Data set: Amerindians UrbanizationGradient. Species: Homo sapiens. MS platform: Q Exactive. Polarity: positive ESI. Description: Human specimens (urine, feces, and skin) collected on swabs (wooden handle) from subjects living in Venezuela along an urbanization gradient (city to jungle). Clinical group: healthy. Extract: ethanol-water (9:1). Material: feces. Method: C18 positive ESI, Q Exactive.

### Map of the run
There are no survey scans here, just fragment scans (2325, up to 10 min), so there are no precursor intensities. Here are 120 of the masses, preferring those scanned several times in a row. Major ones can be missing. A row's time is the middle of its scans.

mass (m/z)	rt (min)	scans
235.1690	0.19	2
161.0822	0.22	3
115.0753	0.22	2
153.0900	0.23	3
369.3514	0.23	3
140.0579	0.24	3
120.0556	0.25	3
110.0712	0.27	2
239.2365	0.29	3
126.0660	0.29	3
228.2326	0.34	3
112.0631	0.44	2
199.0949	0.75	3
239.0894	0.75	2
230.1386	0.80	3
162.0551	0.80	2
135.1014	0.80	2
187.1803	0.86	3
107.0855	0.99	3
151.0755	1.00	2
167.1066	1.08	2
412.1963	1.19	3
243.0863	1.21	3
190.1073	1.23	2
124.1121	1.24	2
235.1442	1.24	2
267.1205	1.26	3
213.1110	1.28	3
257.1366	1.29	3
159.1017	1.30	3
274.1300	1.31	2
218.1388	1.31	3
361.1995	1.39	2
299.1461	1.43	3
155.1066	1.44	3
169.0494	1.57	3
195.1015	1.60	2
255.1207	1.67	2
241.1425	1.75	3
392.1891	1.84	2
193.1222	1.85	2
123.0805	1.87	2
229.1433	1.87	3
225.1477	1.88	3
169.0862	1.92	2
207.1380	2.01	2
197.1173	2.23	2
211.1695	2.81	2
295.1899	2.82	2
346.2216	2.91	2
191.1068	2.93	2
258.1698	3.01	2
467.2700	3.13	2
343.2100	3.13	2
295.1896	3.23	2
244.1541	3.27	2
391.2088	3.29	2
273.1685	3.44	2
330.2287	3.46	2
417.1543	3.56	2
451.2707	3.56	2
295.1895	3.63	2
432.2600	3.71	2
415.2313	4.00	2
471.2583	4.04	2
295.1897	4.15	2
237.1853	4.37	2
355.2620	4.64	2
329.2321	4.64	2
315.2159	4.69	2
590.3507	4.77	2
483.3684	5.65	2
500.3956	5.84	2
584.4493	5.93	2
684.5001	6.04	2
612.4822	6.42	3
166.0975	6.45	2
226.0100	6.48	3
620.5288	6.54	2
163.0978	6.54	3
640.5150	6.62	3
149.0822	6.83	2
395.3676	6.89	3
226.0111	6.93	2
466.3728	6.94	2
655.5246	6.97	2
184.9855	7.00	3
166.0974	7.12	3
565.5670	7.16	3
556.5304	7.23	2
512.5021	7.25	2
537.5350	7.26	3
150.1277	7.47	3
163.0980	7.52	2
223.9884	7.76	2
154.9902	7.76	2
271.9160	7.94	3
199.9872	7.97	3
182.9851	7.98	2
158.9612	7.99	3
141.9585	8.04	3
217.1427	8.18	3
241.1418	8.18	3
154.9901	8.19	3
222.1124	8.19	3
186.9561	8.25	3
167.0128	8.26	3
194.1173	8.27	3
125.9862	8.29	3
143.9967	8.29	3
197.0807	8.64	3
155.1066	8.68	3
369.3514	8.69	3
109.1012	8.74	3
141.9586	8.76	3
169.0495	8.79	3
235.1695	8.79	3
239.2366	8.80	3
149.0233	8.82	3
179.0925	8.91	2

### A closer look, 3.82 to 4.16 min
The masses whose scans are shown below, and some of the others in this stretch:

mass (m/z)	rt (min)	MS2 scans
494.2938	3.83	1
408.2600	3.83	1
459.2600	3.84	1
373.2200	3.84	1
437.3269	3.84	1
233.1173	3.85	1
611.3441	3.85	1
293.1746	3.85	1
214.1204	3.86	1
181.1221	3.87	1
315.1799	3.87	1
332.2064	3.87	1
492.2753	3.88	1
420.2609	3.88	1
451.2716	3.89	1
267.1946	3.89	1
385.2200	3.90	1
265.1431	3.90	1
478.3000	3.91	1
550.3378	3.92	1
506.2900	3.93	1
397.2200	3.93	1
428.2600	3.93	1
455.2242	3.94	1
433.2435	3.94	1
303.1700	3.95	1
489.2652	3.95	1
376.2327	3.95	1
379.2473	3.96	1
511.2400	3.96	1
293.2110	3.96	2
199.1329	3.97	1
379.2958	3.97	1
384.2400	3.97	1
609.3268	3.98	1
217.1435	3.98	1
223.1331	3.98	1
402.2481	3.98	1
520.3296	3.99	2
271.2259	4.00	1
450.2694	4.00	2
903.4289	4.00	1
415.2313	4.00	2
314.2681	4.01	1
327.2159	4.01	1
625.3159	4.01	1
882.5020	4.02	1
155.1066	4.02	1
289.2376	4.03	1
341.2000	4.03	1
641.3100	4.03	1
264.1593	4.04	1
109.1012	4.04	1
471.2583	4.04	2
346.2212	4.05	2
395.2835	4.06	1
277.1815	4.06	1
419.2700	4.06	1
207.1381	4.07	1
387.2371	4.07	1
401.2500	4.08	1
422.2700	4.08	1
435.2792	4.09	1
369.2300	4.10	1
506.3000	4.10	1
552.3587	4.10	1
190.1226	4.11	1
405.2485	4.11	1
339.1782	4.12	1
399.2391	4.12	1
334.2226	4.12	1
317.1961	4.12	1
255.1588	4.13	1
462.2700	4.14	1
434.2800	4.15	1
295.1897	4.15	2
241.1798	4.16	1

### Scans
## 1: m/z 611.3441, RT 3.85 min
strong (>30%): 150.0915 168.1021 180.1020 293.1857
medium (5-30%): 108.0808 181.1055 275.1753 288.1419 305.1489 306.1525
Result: Tentative composition C33H47N4O7+. Likely class: Tetrapyrroles and derivatives.
Peaks:
305.1489: C16H21N2O4+
293.1857: C16H25N2O3+
275.1753: C16H23N2O2+
180.1020: C10H14NO2+
168.1021: C9H14NO2+
150.0915: C9H12NO+
108.0808: C7H10N+

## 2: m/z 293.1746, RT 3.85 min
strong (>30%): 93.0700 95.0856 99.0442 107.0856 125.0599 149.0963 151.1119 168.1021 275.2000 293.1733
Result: Ion formula C17H25O4+; adduct and structure open.
Peaks:
293.1733: C17H25O4+ precursor
151.1119: C10H15O+
125.0599: C7H9O2+
107.0856: C8H11+
99.0442: C5H7O2+
95.0856: C7H11+
93.0700: C7H9+

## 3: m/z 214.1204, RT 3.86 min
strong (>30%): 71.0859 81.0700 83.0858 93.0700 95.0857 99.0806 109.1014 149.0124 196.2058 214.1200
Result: Tentative composition C12H17NNaO+. This ion alone may not settle the call.
Peaks:
214.1200: C12H17NNaO+ precursor
109.1014: C8H13+
99.0806: C6H11O+
95.0857: C7H11+
93.0700: C7H9+
83.0858: C6H11+
81.0700: C6H9+
71.0859: C5H11+

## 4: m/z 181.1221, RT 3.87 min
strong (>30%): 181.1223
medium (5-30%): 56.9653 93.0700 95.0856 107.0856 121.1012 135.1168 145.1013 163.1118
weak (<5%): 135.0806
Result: [M+H]+ of C11H16O2, probably Dihydroactinidiolide, CC1(C)CCCC2(C)OC(=O)C=C12. Likely class: Benzofurans.
Chance of each structure for C11H16O2 [M+H]+:
Dihydroactinidiolide, CC1(C)CCCC2(C)OC(=O)C=C12, p=0.80
not listed, p=0.20
Peaks:
181.1223: C11H17O2+ precursor
163.1118: C11H15O+ (H2O lost)
145.1013: C11H13+ (2 H2O lost)
135.1168: C10H15+ (CH2O2 lost)
107.0856: C8H11+ (C3H6O2 lost)
95.0856: C7H11+ (C4H6O2 lost)
93.0700: C7H9+ (C4H8O2 lost)

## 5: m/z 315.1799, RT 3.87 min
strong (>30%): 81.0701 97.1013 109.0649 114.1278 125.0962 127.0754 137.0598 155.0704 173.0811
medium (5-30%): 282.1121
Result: Ion formula C16H27O6+; adduct and structure open.
Peaks:
173.0811: C8H13O4+
155.0704: C8H11O3+
137.0598: C8H9O2+
127.0754: C7H11O2+
109.0649: C7H9O+
97.1013: C7H13+
81.0701: C6H9+

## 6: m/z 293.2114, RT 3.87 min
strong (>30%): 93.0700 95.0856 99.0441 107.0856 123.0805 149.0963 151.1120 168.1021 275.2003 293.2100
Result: A weak lead: FA 18:4;O, C18H28O3, [M+H]+.
Peaks:
293.2100: C18H29O3+ precursor
275.2003: C18H27O2+ (H2O lost)
151.1120: C10H15O+
107.0856: C8H11+
99.0441: C5H7O2+
95.0856: C7H11+
93.0700: C7H9+

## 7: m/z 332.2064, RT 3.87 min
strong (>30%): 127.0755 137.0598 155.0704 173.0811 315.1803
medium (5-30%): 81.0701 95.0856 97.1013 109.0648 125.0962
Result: Ion C16H30NO6+, likely [M+NH4]+ of C16H26O6; structure open.
Peaks:
315.1803: C16H27O6+ (NH3 lost)
173.0811: C8H13O4+
155.0704: C8H11O3+
137.0598: C8H9O2+
127.0755: C7H11O2+
109.0648: C7H9O+
97.1013: C7H13+
95.0856: C7H11+
81.0701: C6H9+

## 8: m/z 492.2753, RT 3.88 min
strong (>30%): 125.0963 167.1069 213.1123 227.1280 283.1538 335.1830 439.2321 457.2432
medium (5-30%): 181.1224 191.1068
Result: Formula candidates: C27H42NO5S+, score 0.14.

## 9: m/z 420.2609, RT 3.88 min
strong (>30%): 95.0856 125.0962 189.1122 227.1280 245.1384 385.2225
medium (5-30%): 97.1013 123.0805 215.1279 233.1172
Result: Tentative composition C20H38NO8+.
Peaks:
385.2225: C20H33O7+ (H2O + NH3 lost)
245.1384: C12H21O5+
227.1280: C12H19O4+
215.1279: C11H19O4+
189.1122: C9H17O4+
97.1013: C7H13+
95.0856: C7H11+

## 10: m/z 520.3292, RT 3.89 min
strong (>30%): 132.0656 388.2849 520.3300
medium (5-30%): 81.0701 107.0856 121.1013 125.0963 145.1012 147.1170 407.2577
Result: Formula candidates: C29H46NO7+, score 0.65. Assuming C29H46NO7+: fragment formulas: 407.2577 C27H35O3+, 388.2849 C24H38NO3+, 147.1170 C11H15+, 145.1012 C11H13+, 132.0656 C5H10NO3+, 107.0856 C8H11+, 81.0701 C6H9+.

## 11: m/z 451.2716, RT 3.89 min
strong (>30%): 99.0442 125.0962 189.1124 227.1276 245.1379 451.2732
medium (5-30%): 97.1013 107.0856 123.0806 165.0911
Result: Tentative composition C21H40NO9+. What was isolated is the M+1 isotope of that ion.

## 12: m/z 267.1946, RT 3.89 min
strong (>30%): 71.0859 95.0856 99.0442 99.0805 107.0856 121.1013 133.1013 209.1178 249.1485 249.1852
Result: Ion formula C16H27O3+; adduct and structure open.
Peaks:
249.1852: C16H25O2+ (H2O lost)
209.1178: C12H17O3+ (C4H10 lost)
107.0856: C8H11+
99.0805: C6H11O+
99.0442: C5H7O2+
95.0856: C7H11+
71.0859: C5H11+

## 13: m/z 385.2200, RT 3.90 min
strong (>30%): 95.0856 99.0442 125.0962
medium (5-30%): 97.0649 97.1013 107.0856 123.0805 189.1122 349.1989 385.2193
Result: Tentative composition C20H33O7+. This ion alone may not settle the call.
Peaks:
385.2193: C20H33O7+ precursor
189.1122: C9H17O4+
107.0856: C8H11+
99.0442: C5H7O2+
97.1013: C7H13+
97.0649: C6H9O+
95.0856: C7H11+

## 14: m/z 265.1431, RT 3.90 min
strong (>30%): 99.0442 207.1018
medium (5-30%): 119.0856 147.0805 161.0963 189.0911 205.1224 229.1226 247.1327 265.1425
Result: Ion formula C15H21O4+; adduct and structure open.
Chance of each structure:
CC(=O)CCC1=C(C)CC2OC(=O)C(C)C2CC1=O as [M+H]+, p=0.06
4,4-bis(2-oxopropyl)nonane-2,5,8-trione, CC(=O)CCC(=O)C(CC(C)=O)(CC(C)=O)CC(C)=O as [M+H-H2O]+, p=0.06
not listed, p=0.88
Peaks:
265.1425: C15H21O4+ precursor
247.1327: C15H19O3+ (H2O lost)
229.1226: C15H17O2+ (2 H2O lost)
207.1018: C12H15O3+ (C3H6O lost)
205.1224: C13H17O2+ (C2H4O2 lost)
189.0911: C12H13O2+ (C3H8O2 lost)
161.0963: C11H13O+
147.0805: C10H11O+
119.0856: C9H11+
99.0442: C5H7O2+

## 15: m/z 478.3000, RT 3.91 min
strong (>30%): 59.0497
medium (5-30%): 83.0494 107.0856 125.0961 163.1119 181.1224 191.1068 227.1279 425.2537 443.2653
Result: Ion C23H44NO9+, likely [M+NH4]+ of C23H40O9; structure open.
Peaks:
443.2653: C23H39O8+ (H2O + NH3 lost)
425.2537: C23H37O7+ (2 H2O + NH3 lost)
227.1279: C12H19O4+
191.1068: C12H15O2+
181.1224: C11H17O2+
163.1119: C11H15O+
107.0856: C8H11+
83.0494: C5H7O+
59.0497: C3H7O+

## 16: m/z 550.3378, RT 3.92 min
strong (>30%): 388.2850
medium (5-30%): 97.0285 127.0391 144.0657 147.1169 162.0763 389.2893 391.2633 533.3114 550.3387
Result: Tentative composition C30H48NO8+. This ion alone may not settle the call.
Peaks:
550.3387: C30H48NO8+ precursor
533.3114: C30H45O8+ (NH3 lost)
391.2633: C27H35O2+
388.2850: C24H38NO3+
162.0763: C6H12NO4+
147.1169: C11H15+
144.0657: C6H10NO3+
127.0391: C6H7O3+
97.0285: C5H5O2+

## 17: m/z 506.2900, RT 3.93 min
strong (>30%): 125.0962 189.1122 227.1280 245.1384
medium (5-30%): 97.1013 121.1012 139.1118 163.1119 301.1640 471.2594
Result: Low-mass fragments fit 97.1013 C7H13+.

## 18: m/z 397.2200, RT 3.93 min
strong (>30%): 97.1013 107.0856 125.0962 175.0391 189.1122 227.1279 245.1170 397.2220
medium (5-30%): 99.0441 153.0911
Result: Tentative composition C19H34NaO7+. This ion alone may not settle the call.
Peaks:
397.2220: C19H34NaO7+ precursor
227.1279: C12H19O4+
189.1122: C9H17O4+
175.0391: C10H7O3+
153.0911: C9H13O2+
107.0856: C8H11+
99.0441: C5H7O2+
97.1013: C7H13+

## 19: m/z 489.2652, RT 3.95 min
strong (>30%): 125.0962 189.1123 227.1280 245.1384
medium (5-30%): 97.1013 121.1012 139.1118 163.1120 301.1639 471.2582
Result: The ion at 245.1384 would be the monomer if this is a proton-bound dimer. Low-mass fragments fit 163.1120 C11H15O+, 97.1013 C7H13+. Formula candidates: C31H37O5+, score 0.50; C28H41O5S+, score 0.38; C22H42NaO10+, score 0.11.

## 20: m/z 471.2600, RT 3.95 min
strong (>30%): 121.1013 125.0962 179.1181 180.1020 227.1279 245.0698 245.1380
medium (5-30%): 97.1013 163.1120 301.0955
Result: Tentative composition C24H39O9+. A better scan would help confirm this.
Peaks:
245.1380: C12H21O5+
227.1279: C12H19O4+
163.1120: C11H15O+
97.1013: C7H13+

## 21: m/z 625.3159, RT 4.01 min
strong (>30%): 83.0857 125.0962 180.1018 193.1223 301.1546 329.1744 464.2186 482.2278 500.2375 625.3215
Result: Low-mass fragments fit 83.0857 C6H11+.

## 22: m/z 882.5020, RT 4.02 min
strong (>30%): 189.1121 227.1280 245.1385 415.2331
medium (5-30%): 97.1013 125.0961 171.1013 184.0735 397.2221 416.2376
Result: Tentative composition C42H76NO18+.
Peaks:
415.2331: C21H35O8+
397.2221: C21H33O7+
245.1385: C12H21O5+
227.1280: C12H19O4+
189.1121: C9H17O4+
171.1013: C9H15O3+
97.1013: C7H13+

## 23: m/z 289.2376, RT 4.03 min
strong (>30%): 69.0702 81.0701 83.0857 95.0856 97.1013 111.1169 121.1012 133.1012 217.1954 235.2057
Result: Ion C16H33O4+, likely [M+H]+ of C16H32O4; structure open. Likely class: Fatty Acyls.
Chance of each structure for C16H32O4 [M+H]+:
10,16-dihydroxyhexadecanoic acid, O=C(O)CCCCCCCCC(O)CCCCCCO, p=0.13
9,16-dihydroxy-palmitic acid, O=C(O)CCCCCCCC(O)CCCCCCCO, p=0.05
11,16-dihydroxyhexadecanoic acid, O=C(O)CCCCCCCCCC(O)CCCCCO, p=0.03
not listed, p=0.79
Peaks:
235.2057: C16H27O+ (3 H2O lost)
217.1954: C16H25+
111.1169: C8H15+
97.1013: C7H13+
95.0856: C7H11+
83.0857: C6H11+
81.0701: C6H9+
69.0702: C5H9+

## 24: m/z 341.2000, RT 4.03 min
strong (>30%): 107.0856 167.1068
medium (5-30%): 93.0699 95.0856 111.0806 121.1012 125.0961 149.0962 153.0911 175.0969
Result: Low-mass fragments fit 111.0806 C7H11O+, 107.0856 C8H11+, 95.0856 C7H11+, 93.0699 C7H9+.

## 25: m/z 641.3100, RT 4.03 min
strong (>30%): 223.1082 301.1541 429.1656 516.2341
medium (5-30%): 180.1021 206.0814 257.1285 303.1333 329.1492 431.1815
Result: Not annotated.

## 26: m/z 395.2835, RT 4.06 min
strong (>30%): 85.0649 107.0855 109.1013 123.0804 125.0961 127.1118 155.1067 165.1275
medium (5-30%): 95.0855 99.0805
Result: Low-mass fragments fit 109.1013 C8H13+, 107.0855 C8H11+, 95.0855 C7H11+, 85.0649 C5H9O+. Formula candidates: C20H43O5S+, score 0.08.

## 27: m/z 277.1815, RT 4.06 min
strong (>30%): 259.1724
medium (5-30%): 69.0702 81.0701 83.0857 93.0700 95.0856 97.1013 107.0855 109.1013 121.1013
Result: Tentative composition C17H25O3+.
Peaks:
109.1013: C8H13+
107.0855: C8H11+
97.1013: C7H13+
95.0856: C7H11+
93.0700: C7H9+
83.0857: C6H11+
81.0701: C6H9+
69.0702: C5H9+

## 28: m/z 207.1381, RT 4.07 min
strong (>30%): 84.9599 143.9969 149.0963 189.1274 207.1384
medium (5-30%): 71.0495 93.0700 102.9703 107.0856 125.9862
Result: Ion formula C13H19O2+; adduct and structure open.
Peaks:
207.1384: C13H19O2+ precursor
189.1274: C13H17O+ (H2O lost)
107.0856: C8H11+
93.0700: C7H9+
71.0495: C4H7O+

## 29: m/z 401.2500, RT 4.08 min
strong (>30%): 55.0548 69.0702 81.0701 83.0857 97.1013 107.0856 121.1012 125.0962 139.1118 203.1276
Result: Low-mass fragments fit 107.0856 C8H11+, 97.1013 C7H13+, 83.0857 C6H11+, 81.0701 C6H9+, 69.0702 C5H9+, 55.0548 C4H7+.

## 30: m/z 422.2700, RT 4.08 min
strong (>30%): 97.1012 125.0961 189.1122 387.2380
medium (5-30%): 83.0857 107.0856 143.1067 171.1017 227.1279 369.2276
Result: Low-mass fragments fit 107.0856 C8H11+, 97.1012 C7H13+, 83.0857 C6H11+.

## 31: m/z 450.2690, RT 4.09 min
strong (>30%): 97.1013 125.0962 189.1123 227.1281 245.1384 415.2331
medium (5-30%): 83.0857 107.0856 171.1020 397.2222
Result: Tentative composition C21H40NO9+.
Peaks:
415.2331: C21H35O8+ (H2O + NH3 lost)
397.2222: C21H33O7+ (2 H2O + NH3 lost)
245.1384: C12H21O5+
227.1281: C12H19O4+
189.1123: C9H17O4+
171.1020: C9H15O3+
107.0856: C8H11+
97.1013: C7H13+
83.0857: C6H11+

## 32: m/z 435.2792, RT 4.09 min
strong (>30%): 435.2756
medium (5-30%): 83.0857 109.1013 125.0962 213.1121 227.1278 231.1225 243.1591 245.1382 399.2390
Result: Low-mass fragments fit 109.1013 C8H13+, 83.0857 C6H11+. Formula candidates: C22H43O6S+, score 0.10.

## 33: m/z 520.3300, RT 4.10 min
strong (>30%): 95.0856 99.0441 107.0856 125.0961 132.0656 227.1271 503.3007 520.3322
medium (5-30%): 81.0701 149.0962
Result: Low-mass fragments fit 132.0656 C5H10NO3+, 107.0856 C8H11+, 95.0856 C7H11+, 81.0701 C6H9+.

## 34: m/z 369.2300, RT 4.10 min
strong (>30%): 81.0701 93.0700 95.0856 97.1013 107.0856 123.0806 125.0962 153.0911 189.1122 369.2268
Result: Low-mass fragments fit 107.0856 C8H11+, 97.1013 C7H13+, 95.0856 C7H11+, 93.0700 C7H9+, 81.0701 C6H9+. Formula candidates: C17H37O6S+, score 0.09.

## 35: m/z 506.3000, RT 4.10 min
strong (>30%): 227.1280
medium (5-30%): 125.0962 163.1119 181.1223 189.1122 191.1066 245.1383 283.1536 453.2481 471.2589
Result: Unknown.

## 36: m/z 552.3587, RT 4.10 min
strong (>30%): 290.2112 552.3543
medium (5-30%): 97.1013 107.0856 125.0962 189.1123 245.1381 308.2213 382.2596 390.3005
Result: Low-mass fragments fit 107.0856 C8H11+, 97.1013 C7H13+.

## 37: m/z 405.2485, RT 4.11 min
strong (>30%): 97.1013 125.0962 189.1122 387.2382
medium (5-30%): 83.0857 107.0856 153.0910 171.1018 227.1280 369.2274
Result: Tentative composition C20H37O8+.
Peaks:
387.2382: C20H35O7+ (H2O lost)
369.2274: C20H33O6+ (2 H2O lost)
227.1280: C12H19O4+
189.1122: C9H17O4+
171.1018: C9H15O3+
153.0910: C9H13O2+
107.0856: C8H11+
97.1013: C7H13+
83.0857: C6H11+

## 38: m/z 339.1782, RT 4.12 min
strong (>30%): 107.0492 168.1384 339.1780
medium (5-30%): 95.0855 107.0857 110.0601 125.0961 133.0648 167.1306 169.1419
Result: Ion C16H28NaO6+, likely [M+Na]+ of C16H28O6; structure open. This ion alone may not settle the call.
Peaks:
339.1780: C16H28NaO6+ precursor
133.0648: C9H9O+
107.0857: C8H11+
107.0492: C7H7O+
95.0855: C7H11+

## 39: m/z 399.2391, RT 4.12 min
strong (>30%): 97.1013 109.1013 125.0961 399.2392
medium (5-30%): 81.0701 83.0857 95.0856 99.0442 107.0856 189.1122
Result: Tentative composition C21H35O7+. A better scan would help confirm this.
Peaks:
399.2392: C21H35O7+ precursor
189.1122: C9H17O4+
109.1013: C8H13+
107.0856: C8H11+
99.0442: C5H7O2+
97.1013: C7H13+
95.0856: C7H11+
83.0857: C6H11+
81.0701: C6H9+

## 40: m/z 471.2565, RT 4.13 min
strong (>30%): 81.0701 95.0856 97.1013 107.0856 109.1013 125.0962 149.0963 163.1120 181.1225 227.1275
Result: Tentative composition C24H39O9+.
Peaks:
227.1275: C12H19O4+
181.1225: C11H17O2+
163.1120: C11H15O+
109.1013: C8H13+
107.0856: C8H11+
97.1013: C7H13+
95.0856: C7H11+
81.0701: C6H9+

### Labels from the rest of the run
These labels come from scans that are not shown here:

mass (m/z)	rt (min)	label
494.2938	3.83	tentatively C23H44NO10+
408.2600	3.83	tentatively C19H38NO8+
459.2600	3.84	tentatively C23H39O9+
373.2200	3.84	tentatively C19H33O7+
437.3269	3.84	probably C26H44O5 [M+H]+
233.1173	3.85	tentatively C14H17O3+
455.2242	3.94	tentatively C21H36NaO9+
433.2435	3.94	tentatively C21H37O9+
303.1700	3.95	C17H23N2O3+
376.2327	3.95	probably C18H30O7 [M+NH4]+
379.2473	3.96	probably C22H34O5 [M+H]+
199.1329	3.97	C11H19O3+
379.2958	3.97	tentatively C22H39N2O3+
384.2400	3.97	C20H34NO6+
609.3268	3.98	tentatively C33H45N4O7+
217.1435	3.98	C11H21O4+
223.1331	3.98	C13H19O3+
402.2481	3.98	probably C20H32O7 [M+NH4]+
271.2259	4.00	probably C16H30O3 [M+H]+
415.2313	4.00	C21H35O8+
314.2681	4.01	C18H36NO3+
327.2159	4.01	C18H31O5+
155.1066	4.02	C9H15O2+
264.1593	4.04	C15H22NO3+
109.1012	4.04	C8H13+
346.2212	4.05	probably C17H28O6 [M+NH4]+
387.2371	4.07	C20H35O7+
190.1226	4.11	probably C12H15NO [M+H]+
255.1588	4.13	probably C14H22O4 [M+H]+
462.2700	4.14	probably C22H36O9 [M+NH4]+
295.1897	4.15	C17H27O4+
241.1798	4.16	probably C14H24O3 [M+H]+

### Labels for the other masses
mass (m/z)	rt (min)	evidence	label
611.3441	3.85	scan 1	tentatively C33H47N4O7+
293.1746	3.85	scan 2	C17H25O4+
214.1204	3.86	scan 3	tentatively C12H17NNaO+
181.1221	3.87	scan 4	likely Dihydroactinidiolide, C11H16O2 [M+H]+
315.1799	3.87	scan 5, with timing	probably [M+H]+ of the molecule that gives 332.2064 (C16H26O6)
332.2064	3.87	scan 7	probably C16H26O6 [M+NH4]+
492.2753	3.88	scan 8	not assigned
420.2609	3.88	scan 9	tentatively C20H38NO8+
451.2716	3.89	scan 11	perhaps an isotope peak of C21H40NO9+
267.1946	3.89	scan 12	C16H27O3+
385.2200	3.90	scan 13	tentatively C20H33O7+
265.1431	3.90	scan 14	C15H21O4+
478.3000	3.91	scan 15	probably C23H40O9 [M+NH4]+
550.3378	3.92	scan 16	tentatively C30H48NO8+
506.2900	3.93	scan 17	not assigned
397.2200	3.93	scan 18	tentatively C19H34NaO7+
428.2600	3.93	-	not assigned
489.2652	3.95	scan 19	not assigned
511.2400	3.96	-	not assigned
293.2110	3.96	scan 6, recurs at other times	tentatively FA 18:4;O, C18H28O3 [M+H]+ (perhaps background, or a peak's tail)
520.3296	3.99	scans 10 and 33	not assigned
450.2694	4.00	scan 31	tentatively C21H40NO9+
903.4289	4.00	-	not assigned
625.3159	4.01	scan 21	not assigned
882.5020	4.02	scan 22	tentatively C42H76NO18+
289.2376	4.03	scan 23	probably C16H32O4 [M+H]+
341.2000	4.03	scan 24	not assigned
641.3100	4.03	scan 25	not assigned
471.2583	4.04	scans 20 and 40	tentatively C24H39O9+
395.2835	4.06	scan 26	not assigned
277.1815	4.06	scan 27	tentatively C17H25O3+
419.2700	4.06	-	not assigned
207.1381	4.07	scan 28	C13H19O2+
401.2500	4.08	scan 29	not assigned
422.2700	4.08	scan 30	not assigned
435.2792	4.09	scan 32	not assigned
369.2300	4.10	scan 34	not assigned
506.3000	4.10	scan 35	not assigned
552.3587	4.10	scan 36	not assigned
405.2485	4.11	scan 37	tentatively C20H37O8+
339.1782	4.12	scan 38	probably C16H28O6 [M+Na]+
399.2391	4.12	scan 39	tentatively C21H35O7+
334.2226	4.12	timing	probably [M+NH4]+ of the molecule that gives 339.1782 (C16H28O6)
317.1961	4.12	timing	probably [M+H]+ of the molecule that gives 339.1782 (C16H28O6)
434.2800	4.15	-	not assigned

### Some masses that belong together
- At 3.87 min, 2 masses probably come from one molecule, C16H26O6: 332.2064 [M+NH4]+ and 315.1799 [M+H]+.
- At 4.12 min, 3 masses probably come from one molecule, C16H28O6: 339.1782 [M+Na]+, 317.1961 [M+H]+ and 334.2226 [M+NH4]+.